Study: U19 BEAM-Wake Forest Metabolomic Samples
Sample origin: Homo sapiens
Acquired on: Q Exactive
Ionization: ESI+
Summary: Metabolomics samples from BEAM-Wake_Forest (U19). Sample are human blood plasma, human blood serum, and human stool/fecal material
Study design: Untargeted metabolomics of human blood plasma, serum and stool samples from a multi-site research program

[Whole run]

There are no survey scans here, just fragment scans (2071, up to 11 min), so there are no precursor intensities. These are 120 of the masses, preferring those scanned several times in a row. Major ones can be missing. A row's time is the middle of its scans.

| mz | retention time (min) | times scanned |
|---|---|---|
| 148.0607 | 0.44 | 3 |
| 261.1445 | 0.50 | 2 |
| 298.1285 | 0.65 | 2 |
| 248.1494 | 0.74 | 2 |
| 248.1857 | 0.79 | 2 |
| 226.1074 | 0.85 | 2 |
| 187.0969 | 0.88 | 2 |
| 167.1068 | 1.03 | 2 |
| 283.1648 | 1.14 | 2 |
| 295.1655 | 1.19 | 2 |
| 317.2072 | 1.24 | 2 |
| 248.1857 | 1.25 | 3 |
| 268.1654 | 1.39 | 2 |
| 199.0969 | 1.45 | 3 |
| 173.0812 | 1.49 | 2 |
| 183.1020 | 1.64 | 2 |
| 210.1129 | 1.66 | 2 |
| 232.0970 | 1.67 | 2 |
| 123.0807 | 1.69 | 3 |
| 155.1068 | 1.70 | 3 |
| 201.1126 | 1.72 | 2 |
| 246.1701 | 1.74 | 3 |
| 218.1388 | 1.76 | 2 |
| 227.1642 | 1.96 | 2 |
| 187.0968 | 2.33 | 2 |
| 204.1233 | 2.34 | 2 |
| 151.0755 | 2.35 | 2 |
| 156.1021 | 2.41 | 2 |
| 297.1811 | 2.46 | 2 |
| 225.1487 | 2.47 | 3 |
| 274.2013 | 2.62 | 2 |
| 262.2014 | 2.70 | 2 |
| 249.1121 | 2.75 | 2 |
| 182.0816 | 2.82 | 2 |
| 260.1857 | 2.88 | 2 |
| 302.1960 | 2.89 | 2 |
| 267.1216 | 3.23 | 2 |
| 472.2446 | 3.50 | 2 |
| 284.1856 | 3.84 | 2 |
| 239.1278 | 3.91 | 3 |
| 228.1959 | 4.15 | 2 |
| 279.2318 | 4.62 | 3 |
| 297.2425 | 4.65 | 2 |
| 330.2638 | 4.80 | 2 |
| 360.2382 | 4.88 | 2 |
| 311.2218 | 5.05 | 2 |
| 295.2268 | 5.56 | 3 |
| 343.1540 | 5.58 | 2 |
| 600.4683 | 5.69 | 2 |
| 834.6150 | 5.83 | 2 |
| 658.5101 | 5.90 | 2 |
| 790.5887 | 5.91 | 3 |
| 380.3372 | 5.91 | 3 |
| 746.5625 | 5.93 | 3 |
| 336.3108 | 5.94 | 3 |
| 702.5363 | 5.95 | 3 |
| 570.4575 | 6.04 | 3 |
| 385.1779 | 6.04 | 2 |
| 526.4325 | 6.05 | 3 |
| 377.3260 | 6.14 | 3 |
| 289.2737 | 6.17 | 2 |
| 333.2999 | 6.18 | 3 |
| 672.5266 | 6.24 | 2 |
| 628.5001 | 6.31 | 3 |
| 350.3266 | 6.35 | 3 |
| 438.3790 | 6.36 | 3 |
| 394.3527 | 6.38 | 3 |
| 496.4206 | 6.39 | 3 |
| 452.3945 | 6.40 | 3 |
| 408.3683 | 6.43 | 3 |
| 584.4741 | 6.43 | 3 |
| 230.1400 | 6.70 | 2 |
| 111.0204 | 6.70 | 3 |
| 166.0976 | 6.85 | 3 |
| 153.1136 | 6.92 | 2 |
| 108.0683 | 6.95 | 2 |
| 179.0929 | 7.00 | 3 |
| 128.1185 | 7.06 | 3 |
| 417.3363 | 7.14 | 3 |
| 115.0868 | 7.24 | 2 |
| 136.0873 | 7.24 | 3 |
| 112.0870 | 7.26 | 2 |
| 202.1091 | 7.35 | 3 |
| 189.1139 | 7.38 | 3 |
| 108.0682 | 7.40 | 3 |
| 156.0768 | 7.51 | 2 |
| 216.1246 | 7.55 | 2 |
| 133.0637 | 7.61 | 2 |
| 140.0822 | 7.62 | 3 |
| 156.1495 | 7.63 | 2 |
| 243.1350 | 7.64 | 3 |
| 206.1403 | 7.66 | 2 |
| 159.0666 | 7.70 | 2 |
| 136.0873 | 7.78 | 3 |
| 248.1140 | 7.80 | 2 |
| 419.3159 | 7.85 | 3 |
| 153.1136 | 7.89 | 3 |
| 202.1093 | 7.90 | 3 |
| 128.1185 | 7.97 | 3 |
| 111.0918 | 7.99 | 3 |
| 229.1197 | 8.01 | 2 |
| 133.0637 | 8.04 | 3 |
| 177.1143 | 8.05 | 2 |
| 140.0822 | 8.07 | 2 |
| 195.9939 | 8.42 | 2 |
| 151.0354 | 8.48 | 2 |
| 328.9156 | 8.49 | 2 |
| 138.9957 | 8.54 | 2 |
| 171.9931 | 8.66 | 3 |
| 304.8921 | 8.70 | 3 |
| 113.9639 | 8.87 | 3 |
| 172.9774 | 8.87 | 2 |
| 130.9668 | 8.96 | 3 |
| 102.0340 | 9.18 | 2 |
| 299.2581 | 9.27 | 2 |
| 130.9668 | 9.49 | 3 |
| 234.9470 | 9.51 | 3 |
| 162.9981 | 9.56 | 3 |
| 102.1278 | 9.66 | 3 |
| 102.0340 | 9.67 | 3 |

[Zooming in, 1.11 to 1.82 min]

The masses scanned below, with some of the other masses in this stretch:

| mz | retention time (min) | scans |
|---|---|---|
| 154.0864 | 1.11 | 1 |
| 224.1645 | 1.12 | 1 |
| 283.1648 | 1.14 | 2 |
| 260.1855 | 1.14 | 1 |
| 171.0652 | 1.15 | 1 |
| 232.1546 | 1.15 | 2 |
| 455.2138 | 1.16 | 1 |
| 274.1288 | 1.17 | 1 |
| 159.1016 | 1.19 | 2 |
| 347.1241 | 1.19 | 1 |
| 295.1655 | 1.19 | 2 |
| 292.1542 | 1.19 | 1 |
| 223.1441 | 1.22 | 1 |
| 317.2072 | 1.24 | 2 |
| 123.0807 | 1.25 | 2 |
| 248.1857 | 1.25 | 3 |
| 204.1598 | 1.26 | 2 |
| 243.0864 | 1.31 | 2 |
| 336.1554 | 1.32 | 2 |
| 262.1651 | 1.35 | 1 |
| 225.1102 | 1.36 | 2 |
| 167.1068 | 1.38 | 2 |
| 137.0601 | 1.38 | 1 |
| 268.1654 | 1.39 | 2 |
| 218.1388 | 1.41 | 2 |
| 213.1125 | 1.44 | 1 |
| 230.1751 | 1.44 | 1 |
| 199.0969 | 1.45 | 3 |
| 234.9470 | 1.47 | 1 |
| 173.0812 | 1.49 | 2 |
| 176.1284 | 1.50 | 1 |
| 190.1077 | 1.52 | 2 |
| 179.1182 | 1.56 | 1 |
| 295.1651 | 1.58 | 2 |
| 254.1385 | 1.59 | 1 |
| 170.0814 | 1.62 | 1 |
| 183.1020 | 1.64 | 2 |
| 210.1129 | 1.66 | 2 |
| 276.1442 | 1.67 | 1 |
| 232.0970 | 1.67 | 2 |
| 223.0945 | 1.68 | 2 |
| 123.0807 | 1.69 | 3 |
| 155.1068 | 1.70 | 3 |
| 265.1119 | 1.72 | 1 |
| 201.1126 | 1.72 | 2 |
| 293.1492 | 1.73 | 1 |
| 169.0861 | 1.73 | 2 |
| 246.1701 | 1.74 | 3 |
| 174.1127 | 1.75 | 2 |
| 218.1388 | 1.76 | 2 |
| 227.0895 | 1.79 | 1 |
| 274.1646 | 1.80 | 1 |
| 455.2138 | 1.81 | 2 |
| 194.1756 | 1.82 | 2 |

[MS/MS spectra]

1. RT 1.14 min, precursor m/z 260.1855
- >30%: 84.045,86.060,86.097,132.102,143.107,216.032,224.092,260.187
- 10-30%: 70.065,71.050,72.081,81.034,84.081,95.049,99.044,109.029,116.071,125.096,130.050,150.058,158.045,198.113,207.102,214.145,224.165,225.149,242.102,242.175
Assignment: Ion formula C13H26NO4+; adduct and structure open. Likely class: Carboxylic acids and derivatives.
Peaks:
  70.065 = C4H8N+
  71.050 = C4H7O+
  72.081 = C4H10N+
  81.034 = C5H5O+
  84.045 = C4H6NO+
  84.081 = C5H10N+
  86.060 = C4H8NO+
  86.097 = C5H12N+
  95.049 = C6H7O+
  99.044 = C5H7O2+
  109.029 = C6H5O2+
  116.071 = C5H10NO2+
  125.096 = C8H13O+
  130.050 = C5H8NO3+
  132.102 = C6H14NO2+
  143.107 = C8H15O2+
  198.113 = C10H16NO3+
  214.145 = C11H20NO3+
  224.165 = C13H22NO2+
  225.149 = C13H21O3+
  242.175 = C13H24NO3+
  260.187 = C13H26NO4+ precursor

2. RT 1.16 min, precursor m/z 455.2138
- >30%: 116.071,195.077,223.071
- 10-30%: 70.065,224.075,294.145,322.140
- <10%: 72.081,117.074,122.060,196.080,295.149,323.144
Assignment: Fragments with one fitting formula: 116.071 C5H10NO2+, 72.081 C4H10N+, 70.065 C4H8N+.

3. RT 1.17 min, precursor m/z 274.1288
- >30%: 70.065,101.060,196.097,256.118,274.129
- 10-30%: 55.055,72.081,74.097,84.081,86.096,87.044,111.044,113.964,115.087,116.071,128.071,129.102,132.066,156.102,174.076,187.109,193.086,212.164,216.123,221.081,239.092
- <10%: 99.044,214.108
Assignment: Best ion formula, uncertain: C12H20NO6+.
Peaks:
  55.055 = C4H7+
  70.065 = C4H8N+
  72.081 = C4H10N+
  74.097 = C4H12N+
  84.081 = C5H10N+
  86.096 = C5H12N+
  87.044 = C4H7O2+
  99.044 = C5H7O2+
  101.060 = C5H9O2+
  111.044 = C6H7O2+
  116.071 = C5H10NO2+
  128.071 = C6H10NO2+
  132.066 = C5H10NO3+
  156.102 = C8H14NO2+
  174.076 = C7H12NO4+
  193.086 = C11H13O3+
  196.097 = C10H14NO3+
  214.108 = C10H16NO4+
  216.123 = C10H18NO4+
  221.081 = C12H13O4+
  239.092 = C12H15O5+
  256.118 = C12H18NO5+
  274.129 = C12H20NO6+ precursor

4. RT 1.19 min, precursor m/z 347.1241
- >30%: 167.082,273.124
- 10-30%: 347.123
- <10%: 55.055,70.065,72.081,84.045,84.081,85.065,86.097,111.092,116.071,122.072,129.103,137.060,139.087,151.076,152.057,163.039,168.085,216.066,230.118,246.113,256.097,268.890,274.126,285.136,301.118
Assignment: C17H19N2O6+; most likely C17H18N2O6 as [M+H]+. No structure assigned.
Peaks:
  70.065 = C4H8N+
  84.081 = C5H10N+
  86.097 = C5H12N+
  151.076 = C9H11O2+
  163.039 = C9H7O3+
  167.082 = C8H11N2O2+
  216.066 = C12H10NO3+
  256.097 = C15H14NO3+
  273.124 = C15H17N2O3+
  301.118 = C16H17N2O4+
  347.123 = C17H19N2O6+ precursor

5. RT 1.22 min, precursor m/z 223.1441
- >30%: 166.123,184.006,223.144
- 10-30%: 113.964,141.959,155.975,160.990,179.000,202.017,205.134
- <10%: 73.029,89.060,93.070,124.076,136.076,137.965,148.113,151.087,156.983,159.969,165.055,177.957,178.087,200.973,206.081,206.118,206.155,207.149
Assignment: Best ion formula, uncertain: C12H19N2O2+. This scan alone may not settle the call.

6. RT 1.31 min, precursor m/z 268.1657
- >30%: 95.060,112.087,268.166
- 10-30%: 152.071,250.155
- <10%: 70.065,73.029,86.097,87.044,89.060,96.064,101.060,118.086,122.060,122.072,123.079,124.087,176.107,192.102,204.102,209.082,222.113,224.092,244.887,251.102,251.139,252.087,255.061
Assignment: C13H22N3O3+; most likely C13H21N3O3 as [M+H]+. No structure assigned. Likely class: Fatty Acyls.
Peaks:
  70.065 = C4H8N+
  87.044 = C4H7O2+
  95.060 = C5H7N2+
  101.060 = C5H9O2+
  112.087 = C5H10N3+
  122.072 = C6H8N3+
  152.071 = C8H10NO2+
  176.107 = C11H14NO+
  192.102 = C11H14NO2+
  204.102 = C12H14NO2+
  222.113 = C12H16NO3+
  250.155 = C13H20N3O2+
  251.139 = C13H19N2O3+
  268.166 = C13H22N3O3+ precursor
Candidates for C13H21N3O3 [M+H]+, with the chance of each:
  O=C(O)CCCCCCC(=O)NCCc1cnc[nH]1 (in silico) 0.16
  none of these 0.84

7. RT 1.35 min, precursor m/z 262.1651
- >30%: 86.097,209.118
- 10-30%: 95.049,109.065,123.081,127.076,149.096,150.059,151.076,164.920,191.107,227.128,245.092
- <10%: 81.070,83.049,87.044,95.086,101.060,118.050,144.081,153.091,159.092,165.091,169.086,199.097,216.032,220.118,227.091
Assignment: Ion formula C12H24NO5+; adduct and structure open.
Peaks:
  81.070 = C6H9+
  83.049 = C5H7O+
  87.044 = C4H7O2+
  95.049 = C6H7O+
  95.086 = C7H11+
  101.060 = C5H9O2+
  109.065 = C7H9O+
  123.081 = C8H11O+
  127.076 = C7H11O2+
  149.096 = C10H13O+
  151.076 = C9H11O2+
  153.091 = C9H13O2+
  165.091 = C10H13O2+
  169.086 = C9H13O3+
  191.107 = C12H15O2+
  199.097 = C10H15O4+
  209.118 = C12H17O3+
  220.118 = C9H18NO5+
  227.128 = C12H19O4+

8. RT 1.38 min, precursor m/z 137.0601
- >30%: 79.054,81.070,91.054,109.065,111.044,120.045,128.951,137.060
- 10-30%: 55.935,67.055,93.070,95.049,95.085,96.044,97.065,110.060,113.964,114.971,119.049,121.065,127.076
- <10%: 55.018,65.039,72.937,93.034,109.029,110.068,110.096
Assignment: Ion formula C8H9O2+; adduct and structure open.
Peaks:
  55.018 = C3H3O+
  65.039 = C5H5+
  67.055 = C5H7+
  79.054 = C6H7+
  81.070 = C6H9+
  91.054 = C7H7+
  93.034 = C6H5O+
  93.070 = C7H9+
  95.049 = C6H7O+
  109.029 = C6H5O2+
  109.065 = C7H9O+
  111.044 = C6H7O2+
  119.049 = C8H7O+
  137.060 = C8H9O2+ precursor

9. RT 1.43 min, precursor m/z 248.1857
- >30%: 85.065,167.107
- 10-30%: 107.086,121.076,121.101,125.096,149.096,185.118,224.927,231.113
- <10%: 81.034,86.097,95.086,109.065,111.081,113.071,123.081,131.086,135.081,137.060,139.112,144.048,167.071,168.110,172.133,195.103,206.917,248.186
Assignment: C12H26NO4+; most likely C12H22O4 as [M+NH4]+. No structure assigned.
Peaks:
  81.034 = C5H5O+
  85.065 = C5H9O+
  95.086 = C7H11+
  107.086 = C8H11+
  109.065 = C7H9O+
  111.081 = C7H11O+
  121.101 = C9H13+
  125.096 = C8H13O+
  131.086 = C10H11+
  135.081 = C9H11O+
  139.112 = C9H15O+
  149.096 = C10H13O+
  167.107 = C10H15O2+
  172.133 = C9H18NO2+
  185.118 = C10H17O3+
  248.186 = C12H26NO4+ precursor

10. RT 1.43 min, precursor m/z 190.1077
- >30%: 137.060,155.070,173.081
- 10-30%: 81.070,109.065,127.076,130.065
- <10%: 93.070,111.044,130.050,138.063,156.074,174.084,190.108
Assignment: C8H16NO4+; most likely C8H12O4 as [M+NH4]+. No structure assigned.
Peaks:
  81.070 = C6H9+
  109.065 = C7H9O+
  111.044 = C6H7O2+
  127.076 = C7H11O2+
  137.060 = C8H9O2+
  155.070 = C8H11O3+
  173.081 = C8H13O4+
  190.108 = C8H16NO4+ precursor

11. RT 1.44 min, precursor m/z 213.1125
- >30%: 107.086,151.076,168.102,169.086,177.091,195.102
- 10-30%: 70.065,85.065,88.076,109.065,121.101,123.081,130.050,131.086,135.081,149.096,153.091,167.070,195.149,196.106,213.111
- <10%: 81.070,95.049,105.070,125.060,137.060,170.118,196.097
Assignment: Precursor ion composition C11H17O4+; no structure assigned.
Peaks:
  81.070 = C6H9+
  85.065 = C5H9O+
  95.049 = C6H7O+
  105.070 = C8H9+
  107.086 = C8H11+
  109.065 = C7H9O+
  121.101 = C9H13+
  123.081 = C8H11O+
  125.060 = C7H9O2+
  131.086 = C10H11+
  135.081 = C9H11O+
  137.060 = C8H9O2+
  149.096 = C10H13O+
  151.076 = C9H11O2+
  153.091 = C9H13O2+
  167.070 = C9H11O3+
  169.086 = C9H13O3+
  177.091 = C11H13O2+
  195.102 = C11H15O3+
  213.111 = C11H17O4+ precursor

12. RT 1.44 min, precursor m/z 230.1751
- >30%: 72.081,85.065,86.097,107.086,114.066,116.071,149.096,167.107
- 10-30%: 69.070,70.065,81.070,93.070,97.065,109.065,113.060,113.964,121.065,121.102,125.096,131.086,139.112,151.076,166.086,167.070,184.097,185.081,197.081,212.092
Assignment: Ion formula C12H24NO3+; adduct and structure open.
Peaks:
  69.070 = C5H9+
  81.070 = C6H9+
  85.065 = C5H9O+
  93.070 = C7H9+
  97.065 = C6H9O+
  107.086 = C8H11+
  109.065 = C7H9O+
  113.060 = C6H9O2+
  121.065 = C8H9O+
  121.102 = C9H13+
  125.096 = C8H13O+
  131.086 = C10H11+
  139.112 = C9H15O+
  149.096 = C10H13O+
  167.107 = C10H15O2+

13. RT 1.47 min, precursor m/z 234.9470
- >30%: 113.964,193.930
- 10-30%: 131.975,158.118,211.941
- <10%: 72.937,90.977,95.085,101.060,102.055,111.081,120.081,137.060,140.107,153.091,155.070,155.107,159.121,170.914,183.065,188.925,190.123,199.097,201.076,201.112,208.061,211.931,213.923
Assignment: Likely inorganic or metal-containing ion.

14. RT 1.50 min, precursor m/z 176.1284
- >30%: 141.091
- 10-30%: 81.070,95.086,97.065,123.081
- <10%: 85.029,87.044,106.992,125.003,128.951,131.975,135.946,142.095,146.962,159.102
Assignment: C8H18NO3+; most likely C8H14O3 as [M+NH4]+. No structure assigned.
Peaks:
  81.070 = C6H9+
  95.086 = C7H11+
  97.065 = C6H9O+
  123.081 = C8H11O+
  141.091 = C8H13O2+
Candidates for C8H14O3 [M+NH4]+, with the chance of each:
  5-ethyl-5-[(1R)-1-hydroxyethyl]oxolan-2-one, CCC1(C(C)O)CCC(=O)O1 0.05
  4-ethyl-5-oxohexanoic acid, CCC(CCC(=O)O)C(C)=O 0.05
  6-(1-hydroxyethyl)-5-methyloxan-2-one, CC(O)C1OC(=O)CCC1C 0.04
  none of these 0.86

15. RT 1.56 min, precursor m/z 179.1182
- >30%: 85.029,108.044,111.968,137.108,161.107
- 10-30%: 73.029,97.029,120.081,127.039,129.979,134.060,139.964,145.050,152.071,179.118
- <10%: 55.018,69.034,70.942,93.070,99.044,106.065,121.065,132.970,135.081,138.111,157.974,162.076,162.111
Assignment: Neutral losses: H2O to 161.107, C2H2O to 137.108, C2H7N to 134.060. Fragments with one fitting formula: 161.107 C10H13N2+, 137.108 C8H13N2+, 135.081 C9H11O+, 120.081 C8H10N+, 108.044 C6H6NO+, 106.065 C7H8N+, 69.034 C4H5O+.

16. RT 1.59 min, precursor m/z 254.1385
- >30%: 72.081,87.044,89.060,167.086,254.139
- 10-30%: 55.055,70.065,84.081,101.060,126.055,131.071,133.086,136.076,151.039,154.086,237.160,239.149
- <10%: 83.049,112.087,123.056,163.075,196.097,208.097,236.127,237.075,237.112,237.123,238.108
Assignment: Best ion formula, uncertain: C13H20NO4+.
Peaks:
  55.055 = C4H7+
  70.065 = C4H8N+
  72.081 = C4H10N+
  83.049 = C5H7O+
  84.081 = C5H10N+
  87.044 = C4H7O2+
  89.060 = C4H9O2+
  101.060 = C5H9O2+
  126.055 = C6H8NO2+
  131.071 = C6H11O3+
  133.086 = C6H13O3+
  136.076 = C8H10NO+
  151.039 = C8H7O3+
  154.086 = C8H12NO2+
  163.075 = C10H11O2+
  196.097 = C10H14NO3+
  208.097 = C11H14NO3+
  236.127 = C13H18NO3+
  237.112 = C13H17O4+
  238.108 = C12H16NO4+
  254.139 = C13H20NO4+ precursor

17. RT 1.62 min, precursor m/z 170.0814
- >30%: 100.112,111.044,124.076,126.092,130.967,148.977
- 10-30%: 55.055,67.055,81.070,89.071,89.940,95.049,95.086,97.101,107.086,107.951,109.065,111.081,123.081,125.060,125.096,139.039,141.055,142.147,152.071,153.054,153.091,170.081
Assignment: Ion formula C8H12NO3+; adduct and structure open.
Peaks:
  55.055 = C4H7+
  67.055 = C5H7+
  81.070 = C6H9+
  95.049 = C6H7O+
  95.086 = C7H11+
  109.065 = C7H9O+
  111.044 = C6H7O2+
  111.081 = C7H11O+
  124.076 = C7H10NO+
  125.060 = C7H9O2+
  126.092 = C7H12NO+
  139.039 = C7H7O3+
  141.055 = C7H9O3+
  152.071 = C8H10NO2+
  153.054 = C8H9O3+
  170.081 = C8H12NO3+ precursor

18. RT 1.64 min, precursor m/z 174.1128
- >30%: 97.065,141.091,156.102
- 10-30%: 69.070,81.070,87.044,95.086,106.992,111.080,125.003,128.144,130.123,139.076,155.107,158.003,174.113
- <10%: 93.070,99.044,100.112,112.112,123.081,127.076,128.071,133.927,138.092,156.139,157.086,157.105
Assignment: Ion formula C8H16NO3+; adduct and structure open.
Peaks:
  69.070 = C5H9+
  81.070 = C6H9+
  87.044 = C4H7O2+
  93.070 = C7H9+
  95.086 = C7H11+
  97.065 = C6H9O+
  99.044 = C5H7O2+
  100.112 = C6H14N+
  111.080 = C7H11O+
  112.112 = C7H14N+
  127.076 = C7H11O2+
  128.071 = C6H10NO2+
  130.123 = C7H16NO+
  138.092 = C8H12NO+
  139.076 = C8H11O2+
  156.102 = C8H14NO2+
  157.086 = C8H13O3+
  174.113 = C8H16NO3+ precursor

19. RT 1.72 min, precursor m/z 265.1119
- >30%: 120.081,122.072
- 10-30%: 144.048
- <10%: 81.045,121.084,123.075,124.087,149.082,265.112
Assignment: Ion formula C12H17N4OS+; adduct and structure open. Likely class: Diazines.
Peaks:
  120.081 = C8H10N+
  122.072 = C6H8N3+
  144.048 = C6H10NOS+
  149.082 = C7H9N4+
  265.112 = C12H17N4OS+ precursor

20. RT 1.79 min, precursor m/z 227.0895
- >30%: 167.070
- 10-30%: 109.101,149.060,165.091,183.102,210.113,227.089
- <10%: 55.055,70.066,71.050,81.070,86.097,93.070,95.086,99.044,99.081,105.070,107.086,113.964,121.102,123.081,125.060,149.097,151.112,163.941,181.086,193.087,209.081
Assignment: C9H16NaO5+; most likely C9H16O5 as [M+Na]+. No structure assigned. This ion alone may not settle the call.
Peaks:
  55.055 = C4H7+
  71.050 = C4H7O+
  81.070 = C6H9+
  93.070 = C7H9+
  95.086 = C7H11+
  99.044 = C5H7O2+
  99.081 = C6H11O+
  105.070 = C8H9+
  107.086 = C8H11+
  109.101 = C8H13+
  123.081 = C8H11O+
  125.060 = C7H9O2+
  149.060 = C9H9O2+
  167.070 = C9H11O3+
  227.089 = C9H16NaO5+ precursor

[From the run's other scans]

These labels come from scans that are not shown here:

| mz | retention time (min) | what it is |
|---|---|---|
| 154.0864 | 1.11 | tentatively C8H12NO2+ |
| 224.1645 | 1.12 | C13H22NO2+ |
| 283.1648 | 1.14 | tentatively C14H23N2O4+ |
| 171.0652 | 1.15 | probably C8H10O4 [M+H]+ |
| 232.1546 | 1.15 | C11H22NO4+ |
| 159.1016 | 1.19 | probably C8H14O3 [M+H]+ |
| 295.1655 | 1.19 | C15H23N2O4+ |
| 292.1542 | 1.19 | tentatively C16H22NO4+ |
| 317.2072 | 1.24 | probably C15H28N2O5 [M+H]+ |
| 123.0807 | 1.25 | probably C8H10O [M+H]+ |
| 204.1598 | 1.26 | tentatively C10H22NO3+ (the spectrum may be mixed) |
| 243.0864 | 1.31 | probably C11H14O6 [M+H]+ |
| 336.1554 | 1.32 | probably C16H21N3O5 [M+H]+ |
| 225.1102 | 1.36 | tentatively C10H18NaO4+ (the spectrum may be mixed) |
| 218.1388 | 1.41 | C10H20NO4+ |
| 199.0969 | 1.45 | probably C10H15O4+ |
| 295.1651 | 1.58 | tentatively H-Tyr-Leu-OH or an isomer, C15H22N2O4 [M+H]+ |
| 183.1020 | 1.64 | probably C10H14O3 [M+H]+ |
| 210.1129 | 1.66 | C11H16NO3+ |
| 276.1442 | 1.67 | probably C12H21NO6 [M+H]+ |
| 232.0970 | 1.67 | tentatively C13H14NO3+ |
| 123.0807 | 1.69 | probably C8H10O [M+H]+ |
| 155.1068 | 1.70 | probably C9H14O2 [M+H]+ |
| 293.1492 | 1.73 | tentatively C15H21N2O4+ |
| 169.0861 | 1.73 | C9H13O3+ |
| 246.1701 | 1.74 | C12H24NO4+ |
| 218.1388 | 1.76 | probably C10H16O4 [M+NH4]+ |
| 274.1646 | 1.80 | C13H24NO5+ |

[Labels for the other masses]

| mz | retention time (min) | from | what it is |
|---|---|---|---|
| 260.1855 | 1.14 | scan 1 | C13H26NO4+ |
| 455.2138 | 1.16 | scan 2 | not assigned |
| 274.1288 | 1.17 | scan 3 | tentatively C12H20NO6+ |
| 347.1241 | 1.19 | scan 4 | probably C17H18N2O6 [M+H]+ |
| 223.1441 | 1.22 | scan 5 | tentatively C12H19N2O2+ |
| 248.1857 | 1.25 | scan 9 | probably C12H22O4 [M+NH4]+ |
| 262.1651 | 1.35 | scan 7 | C12H24NO5+ |
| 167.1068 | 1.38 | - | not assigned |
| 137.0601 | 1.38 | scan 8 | C8H9O2+ |
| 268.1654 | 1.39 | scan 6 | probably C13H21N3O3 [M+H]+ |
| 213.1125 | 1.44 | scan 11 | C11H17O4+ |
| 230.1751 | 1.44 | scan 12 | C12H24NO3+ |
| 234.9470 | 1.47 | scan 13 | probably an inorganic or metal-containing ion |
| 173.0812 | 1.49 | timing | probably [M+H]+ of the molecule that gives 190.1077 (C8H12O4) |
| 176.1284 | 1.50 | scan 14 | probably C8H14O3 [M+NH4]+ |
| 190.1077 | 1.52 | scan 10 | probably C8H12O4 [M+NH4]+ |
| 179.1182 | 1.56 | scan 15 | not assigned |
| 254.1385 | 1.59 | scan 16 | tentatively C13H20NO4+ |
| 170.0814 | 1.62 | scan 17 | C8H12NO3+ |
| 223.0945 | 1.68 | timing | probably [M+Na]+ of the molecule that gives 218.1388 (C10H16O4) |
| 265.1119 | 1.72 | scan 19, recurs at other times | C12H17N4OS+ (perhaps background, or a peak's tail) |
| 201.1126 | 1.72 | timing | probably [M+H]+ of the molecule that gives 218.1388 (C10H16O4) |
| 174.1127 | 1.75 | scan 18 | C8H16NO3+ |
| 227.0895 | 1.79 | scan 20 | probably C9H16O5 [M+Na]+ |
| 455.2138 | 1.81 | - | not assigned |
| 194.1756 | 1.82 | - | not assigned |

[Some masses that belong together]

- At 1.52 min, 2 masses probably come from one molecule, C8H12O4: 190.1077 [M+NH4]+ and 173.0812 [M+H]+.
- At 1.76 min, 3 masses probably come from one molecule, C10H16O4: 218.1388 [M+NH4]+, 201.1126 [M+H]+ and 223.0945 [M+Na]+.